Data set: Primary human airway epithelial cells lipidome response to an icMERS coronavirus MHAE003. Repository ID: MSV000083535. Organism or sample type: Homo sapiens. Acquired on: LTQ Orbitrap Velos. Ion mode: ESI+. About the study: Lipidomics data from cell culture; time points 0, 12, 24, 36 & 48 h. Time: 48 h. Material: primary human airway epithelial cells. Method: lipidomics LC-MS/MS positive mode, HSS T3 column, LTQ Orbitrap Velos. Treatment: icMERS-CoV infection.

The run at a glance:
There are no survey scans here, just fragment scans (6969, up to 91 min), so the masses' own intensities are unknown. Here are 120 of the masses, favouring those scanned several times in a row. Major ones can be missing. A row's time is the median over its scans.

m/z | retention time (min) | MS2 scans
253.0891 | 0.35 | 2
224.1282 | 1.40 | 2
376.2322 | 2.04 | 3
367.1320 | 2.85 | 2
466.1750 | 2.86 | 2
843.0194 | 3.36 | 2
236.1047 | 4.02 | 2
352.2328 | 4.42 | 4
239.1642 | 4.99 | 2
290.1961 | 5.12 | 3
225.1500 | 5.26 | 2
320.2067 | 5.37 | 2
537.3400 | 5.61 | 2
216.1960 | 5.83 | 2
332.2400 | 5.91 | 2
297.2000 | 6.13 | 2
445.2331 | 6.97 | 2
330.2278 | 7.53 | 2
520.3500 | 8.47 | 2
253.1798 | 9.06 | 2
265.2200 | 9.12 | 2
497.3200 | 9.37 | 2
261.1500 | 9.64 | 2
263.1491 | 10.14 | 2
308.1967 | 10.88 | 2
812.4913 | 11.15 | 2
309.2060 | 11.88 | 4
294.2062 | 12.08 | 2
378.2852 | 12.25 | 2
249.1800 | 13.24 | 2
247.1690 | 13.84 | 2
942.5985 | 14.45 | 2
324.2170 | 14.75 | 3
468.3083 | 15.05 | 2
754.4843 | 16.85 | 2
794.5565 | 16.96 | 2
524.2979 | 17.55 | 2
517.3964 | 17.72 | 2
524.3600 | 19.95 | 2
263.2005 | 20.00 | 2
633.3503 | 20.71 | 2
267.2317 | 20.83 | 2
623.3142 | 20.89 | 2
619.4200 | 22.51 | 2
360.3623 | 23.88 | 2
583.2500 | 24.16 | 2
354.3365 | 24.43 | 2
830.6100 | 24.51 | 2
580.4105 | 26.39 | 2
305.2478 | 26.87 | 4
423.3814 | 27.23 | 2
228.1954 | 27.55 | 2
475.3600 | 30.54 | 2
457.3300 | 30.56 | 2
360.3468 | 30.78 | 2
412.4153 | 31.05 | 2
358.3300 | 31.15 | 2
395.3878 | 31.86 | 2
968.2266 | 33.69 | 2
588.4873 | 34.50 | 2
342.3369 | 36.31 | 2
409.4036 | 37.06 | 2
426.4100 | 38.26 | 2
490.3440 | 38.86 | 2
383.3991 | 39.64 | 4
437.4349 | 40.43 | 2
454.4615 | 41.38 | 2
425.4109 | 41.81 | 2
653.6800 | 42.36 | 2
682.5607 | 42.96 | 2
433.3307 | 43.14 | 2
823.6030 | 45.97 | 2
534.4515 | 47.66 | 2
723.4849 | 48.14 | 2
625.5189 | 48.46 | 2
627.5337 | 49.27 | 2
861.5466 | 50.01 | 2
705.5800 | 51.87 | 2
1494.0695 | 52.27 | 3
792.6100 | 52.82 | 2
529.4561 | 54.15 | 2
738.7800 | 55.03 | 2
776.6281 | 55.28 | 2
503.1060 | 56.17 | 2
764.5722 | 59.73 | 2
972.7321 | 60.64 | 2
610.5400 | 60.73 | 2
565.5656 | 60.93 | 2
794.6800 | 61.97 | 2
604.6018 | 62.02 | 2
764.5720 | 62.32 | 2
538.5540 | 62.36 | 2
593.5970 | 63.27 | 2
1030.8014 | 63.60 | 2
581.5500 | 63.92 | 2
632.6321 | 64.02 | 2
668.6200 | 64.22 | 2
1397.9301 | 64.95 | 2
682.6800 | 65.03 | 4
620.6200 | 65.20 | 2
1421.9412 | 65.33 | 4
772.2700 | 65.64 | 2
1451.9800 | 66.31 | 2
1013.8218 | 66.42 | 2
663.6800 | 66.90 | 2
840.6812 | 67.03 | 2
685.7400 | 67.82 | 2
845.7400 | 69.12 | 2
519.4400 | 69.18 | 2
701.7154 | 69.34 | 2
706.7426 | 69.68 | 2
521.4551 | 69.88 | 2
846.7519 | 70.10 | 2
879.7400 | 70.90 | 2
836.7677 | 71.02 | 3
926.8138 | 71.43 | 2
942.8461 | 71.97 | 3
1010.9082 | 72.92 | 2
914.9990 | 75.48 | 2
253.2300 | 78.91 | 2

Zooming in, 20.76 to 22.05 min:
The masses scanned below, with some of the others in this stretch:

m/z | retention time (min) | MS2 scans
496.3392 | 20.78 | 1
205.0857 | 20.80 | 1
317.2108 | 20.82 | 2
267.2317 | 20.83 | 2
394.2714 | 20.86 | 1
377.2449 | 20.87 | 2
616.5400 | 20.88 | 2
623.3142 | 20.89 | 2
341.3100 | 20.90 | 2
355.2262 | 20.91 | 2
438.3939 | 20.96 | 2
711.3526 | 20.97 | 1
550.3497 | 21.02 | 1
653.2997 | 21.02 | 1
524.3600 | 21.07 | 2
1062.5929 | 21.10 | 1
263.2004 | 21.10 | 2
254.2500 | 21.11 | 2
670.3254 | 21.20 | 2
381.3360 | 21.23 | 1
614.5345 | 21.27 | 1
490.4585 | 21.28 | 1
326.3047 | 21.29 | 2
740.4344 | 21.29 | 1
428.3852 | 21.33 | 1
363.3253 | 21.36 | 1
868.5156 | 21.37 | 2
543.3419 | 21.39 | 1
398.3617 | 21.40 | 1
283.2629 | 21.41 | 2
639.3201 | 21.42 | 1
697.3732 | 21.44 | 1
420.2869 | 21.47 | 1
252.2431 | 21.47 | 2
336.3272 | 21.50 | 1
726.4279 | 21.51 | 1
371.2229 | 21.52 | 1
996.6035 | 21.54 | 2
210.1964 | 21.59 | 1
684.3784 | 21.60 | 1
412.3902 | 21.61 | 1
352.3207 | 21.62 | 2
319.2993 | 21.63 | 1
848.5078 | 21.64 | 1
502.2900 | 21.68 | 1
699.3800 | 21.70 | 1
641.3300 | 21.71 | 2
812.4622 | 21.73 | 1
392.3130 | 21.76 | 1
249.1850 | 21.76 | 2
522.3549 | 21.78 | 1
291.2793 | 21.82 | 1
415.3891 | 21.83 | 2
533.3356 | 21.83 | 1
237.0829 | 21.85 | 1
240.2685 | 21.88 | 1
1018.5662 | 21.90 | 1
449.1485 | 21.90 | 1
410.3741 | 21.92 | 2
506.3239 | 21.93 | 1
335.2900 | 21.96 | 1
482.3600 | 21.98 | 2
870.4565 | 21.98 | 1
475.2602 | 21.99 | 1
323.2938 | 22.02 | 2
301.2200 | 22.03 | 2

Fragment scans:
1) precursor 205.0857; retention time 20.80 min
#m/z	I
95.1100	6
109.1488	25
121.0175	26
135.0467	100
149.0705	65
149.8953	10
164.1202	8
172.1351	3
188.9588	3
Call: Tentative composition C12H13O3+. Much of the strong signal is not assigned to this ion.

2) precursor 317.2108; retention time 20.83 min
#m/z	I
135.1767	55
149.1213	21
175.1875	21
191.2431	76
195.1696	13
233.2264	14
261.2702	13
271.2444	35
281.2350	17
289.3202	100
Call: Tentative composition C20H29O3+. Much of the strong signal is not assigned to this ion.

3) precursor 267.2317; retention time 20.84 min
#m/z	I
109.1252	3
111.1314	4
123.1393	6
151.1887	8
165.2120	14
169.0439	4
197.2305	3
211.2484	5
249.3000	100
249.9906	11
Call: The ion is C17H31O2+. This scan alone may not settle the call. Much of the strong signal is not assigned to this ion.

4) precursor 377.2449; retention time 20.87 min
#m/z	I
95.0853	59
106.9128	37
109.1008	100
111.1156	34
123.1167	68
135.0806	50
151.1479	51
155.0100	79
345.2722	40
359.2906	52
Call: Tentative composition C21H38KO3+. This ion alone may not settle the call. Estimated probability 0.76.
Assigned peaks:
  m/z 95.0853 C7H11+
  m/z 109.1008 C8H13+
  m/z 123.1167 C9H15+
  m/z 135.0806 C9H11O+
  m/z 151.1479 C11H19+
  m/z 155.0100 C5H8KO3+

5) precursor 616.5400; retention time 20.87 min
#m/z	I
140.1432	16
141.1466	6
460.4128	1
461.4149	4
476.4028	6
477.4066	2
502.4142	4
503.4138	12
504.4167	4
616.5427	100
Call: Likely inorganic or metal-containing ion. This scan alone may not settle the call. Estimated probability 0.78.

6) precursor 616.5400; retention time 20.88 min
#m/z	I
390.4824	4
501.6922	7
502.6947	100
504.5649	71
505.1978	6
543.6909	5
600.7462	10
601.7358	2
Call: Likely inorganic or metal-containing ion. This scan alone may not settle the call. Estimated probability 0.78.

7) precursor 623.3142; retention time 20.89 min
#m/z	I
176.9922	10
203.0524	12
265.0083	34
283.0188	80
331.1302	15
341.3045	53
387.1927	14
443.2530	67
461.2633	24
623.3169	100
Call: Probably LPI 18:0, C27H53O12P, as [M+Na]+. Estimated probability 0.73.
Assigned peaks:
  m/z 176.9922 C3H7NaO5P+
  m/z 203.0524 C6H12NaO6+
  m/z 265.0083 C6H11NaO8P+
  m/z 283.0188 C6H13NaO9P+
  m/z 341.3045 C21H41O3+
  m/z 443.2530 C21H41NaO6P+
  m/z 461.2633 C21H43NaO7P+
  m/z 623.3169 precursor

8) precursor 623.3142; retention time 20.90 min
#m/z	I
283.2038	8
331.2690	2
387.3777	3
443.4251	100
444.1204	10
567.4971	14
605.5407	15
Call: The ion is C27H53NaO12P+. This scan alone may not settle the call. Much of the strong signal is not assigned to this ion.

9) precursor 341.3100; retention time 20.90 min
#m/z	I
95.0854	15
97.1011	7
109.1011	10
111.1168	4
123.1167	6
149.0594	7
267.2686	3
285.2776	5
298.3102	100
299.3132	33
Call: Fragments with one fitting formula: 123.1167 C9H15+, 109.1011 C8H13+, 97.1011 C7H13+, 95.0854 C7H11+.

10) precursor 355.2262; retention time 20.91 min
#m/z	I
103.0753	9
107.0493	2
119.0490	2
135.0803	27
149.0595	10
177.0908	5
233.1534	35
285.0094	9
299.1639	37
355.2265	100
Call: Ion C23H31O3+, likely [M+H]+ of C23H30O3; structure open. Estimated probability 0.97.
Assigned peaks:
  m/z 103.0753 C5H11O2+
  m/z 107.0493 C7H7O+
  m/z 119.0490 C8H7O+
  m/z 135.0803 C9H11O+
  m/z 149.0595 C9H9O2+
  m/z 177.0908 C11H13O2+
  m/z 233.1534 C15H21O2+
  m/z 299.1639 C19H23O3+ (C4H8 lost)
  m/z 355.2265 precursor

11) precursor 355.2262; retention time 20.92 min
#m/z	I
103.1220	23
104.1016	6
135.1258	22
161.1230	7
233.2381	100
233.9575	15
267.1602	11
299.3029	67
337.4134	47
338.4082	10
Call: The ion is C23H31O3+. This scan alone may not settle the call. Much of the strong signal is not assigned to this ion.

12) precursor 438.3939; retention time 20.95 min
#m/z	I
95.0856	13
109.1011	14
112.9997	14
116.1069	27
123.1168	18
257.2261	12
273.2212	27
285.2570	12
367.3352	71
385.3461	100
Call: The ion is C27H52NO3+. Estimated probability 0.99. Likely class: Steroids and steroid derivatives.
Assigned peaks:
  m/z 95.0856 C7H11+
  m/z 109.1011 C8H13+
  m/z 123.1168 C9H15+
  m/z 367.3352 C27H43+
  m/z 385.3461 C27H45O+ (2 H2O + NH3 lost)

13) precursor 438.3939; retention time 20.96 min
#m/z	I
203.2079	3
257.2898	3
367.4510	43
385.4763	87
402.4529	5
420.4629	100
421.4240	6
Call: The ion is C27H52NO3+. This scan alone may not settle the call. Much of the strong signal is not assigned to this ion.

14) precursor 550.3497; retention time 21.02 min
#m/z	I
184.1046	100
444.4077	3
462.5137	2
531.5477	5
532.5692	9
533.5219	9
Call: Tentative composition C27H53NO8P+. This scan alone may not settle the call. Much of the strong signal is not assigned to this ion.

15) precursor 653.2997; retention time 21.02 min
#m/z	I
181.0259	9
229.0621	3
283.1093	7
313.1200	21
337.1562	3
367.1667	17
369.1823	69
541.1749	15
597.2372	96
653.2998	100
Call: Tentative composition C33H51O9P2+. Estimated probability 0.58.
Assigned peaks:
  m/z 181.0259 C5H10O5P+
  m/z 283.1093 C14H20O4P+
  m/z 313.1200 C15H22O5P+
  m/z 367.1667 C19H28O5P+
  m/z 369.1823 C19H30O5P+
  m/z 541.1749 C25H35O9P2+
  m/z 597.2372 C29H43O9P2+ (C4H8 lost)
  m/z 653.2998 precursor

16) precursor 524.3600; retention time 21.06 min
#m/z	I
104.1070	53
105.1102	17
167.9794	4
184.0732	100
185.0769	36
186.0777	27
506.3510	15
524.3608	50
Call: Tentative composition C26H53NO7P+. The selected precursor is its M+2 isotope peak. Estimated probability 0.78.

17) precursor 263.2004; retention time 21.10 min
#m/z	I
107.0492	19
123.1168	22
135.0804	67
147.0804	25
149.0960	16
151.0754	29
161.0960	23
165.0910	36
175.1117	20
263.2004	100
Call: The ion is C17H27O2+. Estimated probability 0.99.
Assigned peaks:
  m/z 107.0492 C7H7O+
  m/z 123.1168 C9H15+
  m/z 135.0804 C9H11O+
  m/z 147.0804 C10H11O+
  m/z 149.0960 C10H13O+
  m/z 151.0754 C9H11O2+
  m/z 161.0960 C11H13O+
  m/z 165.0910 C10H13O2+ (C7H14 lost)
  m/z 175.1117 C12H15O+ (C5H12O lost)
  m/z 263.2004 precursor

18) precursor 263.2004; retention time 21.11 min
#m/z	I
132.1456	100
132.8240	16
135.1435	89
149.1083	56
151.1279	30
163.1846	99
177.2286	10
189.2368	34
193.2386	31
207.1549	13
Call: The ion is C17H27O2+. This scan alone may not settle the call. Much of the strong signal is not assigned to this ion.

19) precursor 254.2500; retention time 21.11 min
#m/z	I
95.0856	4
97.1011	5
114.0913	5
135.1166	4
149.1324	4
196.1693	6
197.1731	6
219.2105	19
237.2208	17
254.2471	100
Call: A weak lead: FA 16:1 amide, C16H31NO, [M+H]+. Estimated probability 0.54.
Assigned peaks:
  m/z 95.0856 C7H11+
  m/z 97.1011 C7H13+
  m/z 114.0913 C6H12NO+
  m/z 135.1166 C10H15+
  m/z 196.1693 C12H22NO+ (C4H10 lost)
  m/z 219.2105 C16H27+ (H2O + NH3 lost)
  m/z 237.2208 C16H29O+ (NH3 lost)
  m/z 254.2471 precursor

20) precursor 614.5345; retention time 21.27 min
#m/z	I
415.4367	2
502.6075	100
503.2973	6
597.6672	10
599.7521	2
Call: Likely inorganic or metal-containing ion. This scan alone may not settle the call. Estimated probability 0.78.

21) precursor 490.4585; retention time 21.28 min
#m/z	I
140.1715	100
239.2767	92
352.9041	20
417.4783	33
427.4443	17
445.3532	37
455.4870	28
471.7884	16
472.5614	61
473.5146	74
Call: The ion is C28H56N7+. This scan alone may not settle the call. Much of the strong signal is not assigned to this ion.

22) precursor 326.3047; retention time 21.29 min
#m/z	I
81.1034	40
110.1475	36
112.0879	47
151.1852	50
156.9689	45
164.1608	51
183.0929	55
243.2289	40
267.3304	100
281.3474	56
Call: The ion is C20H40NO2+. Much of the strong signal is not assigned to this ion.

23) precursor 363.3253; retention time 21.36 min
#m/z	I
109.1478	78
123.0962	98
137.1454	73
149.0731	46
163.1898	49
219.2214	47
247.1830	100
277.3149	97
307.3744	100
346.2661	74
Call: Tentative composition C24H43O2+. This scan alone may not settle the call. Much of the strong signal is not assigned to this ion.

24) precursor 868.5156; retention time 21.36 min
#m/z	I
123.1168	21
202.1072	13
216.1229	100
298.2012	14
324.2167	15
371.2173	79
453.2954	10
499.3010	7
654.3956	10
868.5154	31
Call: Fragments with one fitting formula: 123.1168 C9H15+.

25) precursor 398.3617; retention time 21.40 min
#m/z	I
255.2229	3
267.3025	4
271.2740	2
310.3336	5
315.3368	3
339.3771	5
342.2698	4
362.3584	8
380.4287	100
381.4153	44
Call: The ion is C24H48NO3+. This scan alone may not settle the call. Much of the strong signal is not assigned to this ion.

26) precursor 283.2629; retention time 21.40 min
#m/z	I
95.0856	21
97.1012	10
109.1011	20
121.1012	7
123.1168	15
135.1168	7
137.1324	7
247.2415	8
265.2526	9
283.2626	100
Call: Ion C18H35O2+, likely [M+H]+ of C18H34O2; structure open. Estimated probability 0.92.
Assigned peaks:
  m/z 95.0856 C7H11+
  m/z 97.1012 C7H13+
  m/z 109.1011 C8H13+
  m/z 121.1012 C9H13+
  m/z 123.1168 C9H15+
  m/z 135.1168 C10H15+
  m/z 137.1324 C10H17+
  m/z 247.2415 C18H31+ (2 H2O lost)
  m/z 265.2526 C18H33O+ (H2O lost)
  m/z 283.2626 precursor

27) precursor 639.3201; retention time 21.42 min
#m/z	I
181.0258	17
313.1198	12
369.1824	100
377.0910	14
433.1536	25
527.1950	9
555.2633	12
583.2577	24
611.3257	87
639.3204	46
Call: Neutral losses: CO to 611.3257, C4H8 to 583.2577. Tentative formulas, best first: C33H53O8P2+ 0.53. The first would be C33H52O8P2 as [M+H]+. If C33H53O8P2+: fragments: 611.3257 C32H53O7P2+, 583.2577 C29H45O8P2+, 555.2633 C28H45O7P2+, 527.1950 C25H37O8P2+, 433.1536 C19H31O7P2+, 377.0910 C15H23O7P2+, 369.1824 C19H30O5P+, 313.1198 C15H22O5P+, 181.0258 C5H10O5P+.

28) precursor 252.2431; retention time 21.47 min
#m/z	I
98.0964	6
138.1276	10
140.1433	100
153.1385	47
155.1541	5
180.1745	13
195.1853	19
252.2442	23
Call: Ion C15H30N3+, likely [M+H]+ of C15H29N3; structure open. Estimated probability 0.98.
Assigned peaks:
  m/z 98.0964 C6H12N+
  m/z 138.1276 C9H16N+
  m/z 140.1433 C9H18N+
  m/z 153.1385 C9H17N2+ (C6H13N lost)
  m/z 155.1541 C9H19N2+ (C6H11N lost)
  m/z 180.1745 C12H22N+ (C3H8N2 lost)
  m/z 195.1853 C12H23N2+ (C3H7N lost)
  m/z 252.2442 precursor

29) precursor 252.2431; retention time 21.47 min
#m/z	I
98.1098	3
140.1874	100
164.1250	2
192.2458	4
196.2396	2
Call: The ion is C15H30N3+. This scan alone may not settle the call. Much of the strong signal is not assigned to this ion.

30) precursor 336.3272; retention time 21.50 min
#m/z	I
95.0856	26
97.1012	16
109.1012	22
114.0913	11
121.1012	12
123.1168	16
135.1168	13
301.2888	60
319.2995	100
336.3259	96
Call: A weak lead: FA 22:2 amide, C22H41NO, [M+H]+. Estimated probability 0.81.
Assigned peaks:
  m/z 95.0856 C7H11+
  m/z 97.1012 C7H13+
  m/z 109.1012 C8H13+
  m/z 114.0913 C6H12NO+
  m/z 121.1012 C9H13+
  m/z 123.1168 C9H15+
  m/z 135.1168 C10H15+
  m/z 301.2888 C22H37+ (H2O + NH3 lost)
  m/z 319.2995 C22H39O+ (NH3 lost)
  m/z 336.3259 precursor

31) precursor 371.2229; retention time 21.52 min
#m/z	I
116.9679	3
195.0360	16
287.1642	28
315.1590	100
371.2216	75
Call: Tentative composition C23H31O4+. Estimated probability 0.57.
Assigned peaks:
  m/z 287.1642 C18H23O3+ (C5H8O lost)
  m/z 315.1590 C19H23O4+ (C4H8 lost)
  m/z 371.2216 precursor

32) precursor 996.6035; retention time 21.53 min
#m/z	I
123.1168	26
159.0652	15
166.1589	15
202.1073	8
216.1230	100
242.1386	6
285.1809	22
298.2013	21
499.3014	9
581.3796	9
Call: Fragments with one fitting formula: 166.1589 C11H20N+, 123.1168 C9H15+.

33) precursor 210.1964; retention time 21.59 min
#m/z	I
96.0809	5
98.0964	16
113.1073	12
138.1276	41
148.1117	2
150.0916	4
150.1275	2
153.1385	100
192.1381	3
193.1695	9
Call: The ion is C12H24N3+. Estimated probability 0.99.
Assigned peaks:
  m/z 96.0809 C6H10N+
  m/z 98.0964 C6H12N+
  m/z 113.1073 C6H13N2+ (C6H11N lost)
  m/z 138.1276 C9H16N+ (C3H8N2 lost)
  m/z 153.1385 C9H17N2+ (C3H7N lost)
  m/z 193.1695 C12H21N2+ (NH3 lost)

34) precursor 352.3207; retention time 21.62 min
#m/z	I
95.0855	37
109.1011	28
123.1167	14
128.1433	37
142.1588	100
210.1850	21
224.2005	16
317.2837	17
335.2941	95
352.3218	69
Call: The ion is C22H42NO2+. Estimated probability 0.95.
Assigned peaks:
  m/z 95.0855 C7H11+
  m/z 109.1011 C8H13+
  m/z 123.1167 C9H15+
  m/z 128.1433 C8H18N+
  m/z 142.1588 C9H20N+
  m/z 210.1850 C13H24NO+
  m/z 224.2005 C14H26NO+
  m/z 317.2837 C22H37O+ (H2O + NH3 lost)
  m/z 335.2941 C22H39O2+ (NH3 lost)
  m/z 352.3218 precursor

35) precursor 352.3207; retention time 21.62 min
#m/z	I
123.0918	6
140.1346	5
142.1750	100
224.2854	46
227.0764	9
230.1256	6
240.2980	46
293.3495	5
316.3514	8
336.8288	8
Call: The ion is C22H42NO2+. This scan alone may not settle the call. Much of the strong signal is not assigned to this ion.

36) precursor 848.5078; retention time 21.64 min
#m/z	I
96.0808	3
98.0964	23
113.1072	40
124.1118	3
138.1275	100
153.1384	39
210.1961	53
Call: Fragments with one fitting formula: 153.1384 C9H17N2+, 138.1275 C9H16N+, 113.1072 C6H13N2+, 98.0964 C6H12N+.

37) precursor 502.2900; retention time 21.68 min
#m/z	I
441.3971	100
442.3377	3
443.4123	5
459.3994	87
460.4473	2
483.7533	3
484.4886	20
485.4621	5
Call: The ion is C23H46NNaO7P+. This scan alone may not settle the call. Much of the strong signal is not assigned to this ion.

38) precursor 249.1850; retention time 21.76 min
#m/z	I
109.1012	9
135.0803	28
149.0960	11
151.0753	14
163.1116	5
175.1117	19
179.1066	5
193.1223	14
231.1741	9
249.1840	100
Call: Ion C16H25O2+, likely [M+H]+ of C16H24O2; structure open. Estimated probability 0.97.
Assigned peaks:
  m/z 109.1012 C8H13+
  m/z 135.0803 C9H11O+
  m/z 149.0960 C10H13O+
  m/z 151.0753 C9H11O2+ (C7H14 lost)
  m/z 163.1116 C11H15O+ (C5H10O lost)
  m/z 175.1117 C12H15O+ (C4H10O lost)
  m/z 179.1066 C11H15O2+ (C5H10 lost)
  m/z 193.1223 C12H17O2+ (C4H8 lost)
  m/z 231.1741 C16H23O+ (H2O lost)
  m/z 249.1840 precursor

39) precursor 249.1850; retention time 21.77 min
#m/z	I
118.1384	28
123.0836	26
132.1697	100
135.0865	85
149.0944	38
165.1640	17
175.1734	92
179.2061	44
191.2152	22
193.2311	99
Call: The ion is C16H25O2+. This scan alone may not settle the call. Much of the strong signal is not assigned to this ion.

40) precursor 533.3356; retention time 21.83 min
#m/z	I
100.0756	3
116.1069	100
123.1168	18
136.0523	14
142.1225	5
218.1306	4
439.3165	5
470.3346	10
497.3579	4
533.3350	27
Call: Fragments with one fitting formula: 123.1168 C9H15+. Tentative formulas, best first: C26H50N2O7P+ 0.17.

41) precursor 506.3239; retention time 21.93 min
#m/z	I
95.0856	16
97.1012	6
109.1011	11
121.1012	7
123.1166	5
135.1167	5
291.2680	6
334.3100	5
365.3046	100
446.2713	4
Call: Lipid: LPE 20:2 (C25H48NO7P, [M+H]+). Double-bond position and branching are not determined.
Assigned peaks:
  m/z 95.0856 C7H11+
  m/z 97.1012 C7H13+
  m/z 109.1011 C8H13+
  m/z 121.1012 C9H13+
  m/z 123.1166 C9H15+
  m/z 135.1167 C10H15+
  m/z 291.2680 C20H35O+
  m/z 334.3100 C22H40NO+
  m/z 365.3046 C23H41O3+

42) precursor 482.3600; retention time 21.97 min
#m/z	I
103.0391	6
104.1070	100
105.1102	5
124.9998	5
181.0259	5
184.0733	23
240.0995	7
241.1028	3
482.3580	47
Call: C24H52NO6P, seen as [M+H]+: LPC O-16:0. The spectrum gives chain length, not branching or attachment site. Compound class: ether lysophosphatidylcholine.
Assigned peaks:
  m/z 104.1070 C5H14NO+
  m/z 124.9998 C2H6O4P+
  m/z 181.0259 C5H10O5P+
  m/z 184.0733 C5H15NO4P+
  m/z 240.0995 C8H19NO5P+
  m/z 482.3580 precursor

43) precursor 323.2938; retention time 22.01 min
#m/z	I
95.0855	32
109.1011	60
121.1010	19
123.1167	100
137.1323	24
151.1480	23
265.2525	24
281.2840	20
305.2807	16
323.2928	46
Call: Tentative composition C21H39O2+. This ion alone may not settle the call. Estimated probability 0.64.
Assigned peaks:
  m/z 95.0855 C7H11+
  m/z 109.1011 C8H13+
  m/z 121.1010 C9H13+
  m/z 123.1167 C9H15+
  m/z 137.1323 C10H17+
  m/z 151.1480 C11H19+
  m/z 265.2525 C18H33O+ (C3H6O lost)
  m/z 281.2840 C19H37O+ (C2H2O lost)
  m/z 323.2928 precursor

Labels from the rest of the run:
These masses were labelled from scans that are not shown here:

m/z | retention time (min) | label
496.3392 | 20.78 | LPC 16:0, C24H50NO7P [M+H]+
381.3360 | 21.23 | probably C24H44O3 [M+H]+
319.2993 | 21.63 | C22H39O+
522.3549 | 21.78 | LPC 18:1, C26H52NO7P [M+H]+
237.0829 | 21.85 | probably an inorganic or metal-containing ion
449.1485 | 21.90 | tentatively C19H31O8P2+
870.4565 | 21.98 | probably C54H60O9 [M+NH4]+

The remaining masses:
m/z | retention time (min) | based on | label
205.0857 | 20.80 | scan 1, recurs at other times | tentatively C12H13O3+ (the spectrum may be mixed) (perhaps background, or a peak's tail)
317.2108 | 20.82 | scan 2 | tentatively C20H29O3+ (the spectrum may be mixed)
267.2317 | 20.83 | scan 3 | probably C17H31O2+ (the spectrum may be mixed)
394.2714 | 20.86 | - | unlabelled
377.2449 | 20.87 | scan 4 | tentatively C21H38KO3+
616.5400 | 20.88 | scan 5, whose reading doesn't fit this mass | unlabelled
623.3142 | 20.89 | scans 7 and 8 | likely LPI 18:0, C27H53O12P [M+Na]+
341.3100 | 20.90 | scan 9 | unlabelled
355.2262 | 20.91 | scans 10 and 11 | probably C23H30O3 [M+H]+
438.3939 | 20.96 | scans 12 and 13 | C27H52NO3+
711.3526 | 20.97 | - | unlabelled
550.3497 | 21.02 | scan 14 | tentatively C27H53NO8P+ (the spectrum may be mixed)
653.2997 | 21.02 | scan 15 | tentatively C33H51O9P2+
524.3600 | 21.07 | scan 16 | perhaps an isotope peak of C26H53NO7P+
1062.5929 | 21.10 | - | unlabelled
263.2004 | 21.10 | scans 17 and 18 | C17H27O2+
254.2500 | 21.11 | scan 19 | tentatively FA 16:1 amide, C16H31NO [M+H]+, usually a lab contaminant
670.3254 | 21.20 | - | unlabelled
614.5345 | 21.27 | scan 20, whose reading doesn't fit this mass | unlabelled
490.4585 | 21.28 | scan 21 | probably C28H56N7+ (the spectrum may be mixed)
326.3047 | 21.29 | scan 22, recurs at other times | probably C20H40NO2+ (the spectrum may be mixed) (perhaps background, or a peak's tail)
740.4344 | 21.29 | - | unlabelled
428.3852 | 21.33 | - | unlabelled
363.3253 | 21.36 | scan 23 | tentatively C24H43O2+ (the spectrum may be mixed)
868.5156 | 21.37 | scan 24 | unlabelled
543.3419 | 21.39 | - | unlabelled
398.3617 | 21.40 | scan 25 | probably C24H48NO3+ (the spectrum may be mixed)
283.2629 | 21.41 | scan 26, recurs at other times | probably C18H34O2 [M+H]+ (perhaps background, or a peak's tail)
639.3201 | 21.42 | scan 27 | unlabelled
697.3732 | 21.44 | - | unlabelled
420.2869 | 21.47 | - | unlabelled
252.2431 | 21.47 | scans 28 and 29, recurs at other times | probably C15H29N3 [M+H]+ (perhaps background, or a peak's tail)
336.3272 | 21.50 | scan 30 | tentatively FA 22:2 amide, C22H41NO [M+H]+, usually a lab contaminant
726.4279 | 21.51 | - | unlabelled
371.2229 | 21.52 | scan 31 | tentatively C23H31O4+
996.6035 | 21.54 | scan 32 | unlabelled
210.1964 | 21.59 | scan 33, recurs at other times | C12H24N3+ (perhaps background, or a peak's tail)
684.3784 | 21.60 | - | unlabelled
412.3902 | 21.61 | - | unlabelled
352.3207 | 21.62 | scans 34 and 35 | C22H42NO2+
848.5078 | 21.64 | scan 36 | unlabelled
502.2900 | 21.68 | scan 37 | probably C23H46NNaO7P+ (the spectrum may be mixed)
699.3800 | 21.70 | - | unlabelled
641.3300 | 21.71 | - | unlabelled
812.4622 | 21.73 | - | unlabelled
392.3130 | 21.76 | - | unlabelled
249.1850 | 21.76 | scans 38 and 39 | probably C16H24O2 [M+H]+
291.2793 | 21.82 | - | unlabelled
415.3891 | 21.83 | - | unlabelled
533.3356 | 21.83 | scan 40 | unlabelled
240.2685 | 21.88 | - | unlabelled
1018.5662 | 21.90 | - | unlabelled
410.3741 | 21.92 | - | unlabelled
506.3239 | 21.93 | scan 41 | LPE 20:2, C25H48NO7P [M+H]+
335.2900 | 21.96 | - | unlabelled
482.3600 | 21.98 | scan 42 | putatively LPC O-16:0, C24H52NO6P [M+H]+
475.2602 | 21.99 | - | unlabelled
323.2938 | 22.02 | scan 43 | tentatively C21H39O2+
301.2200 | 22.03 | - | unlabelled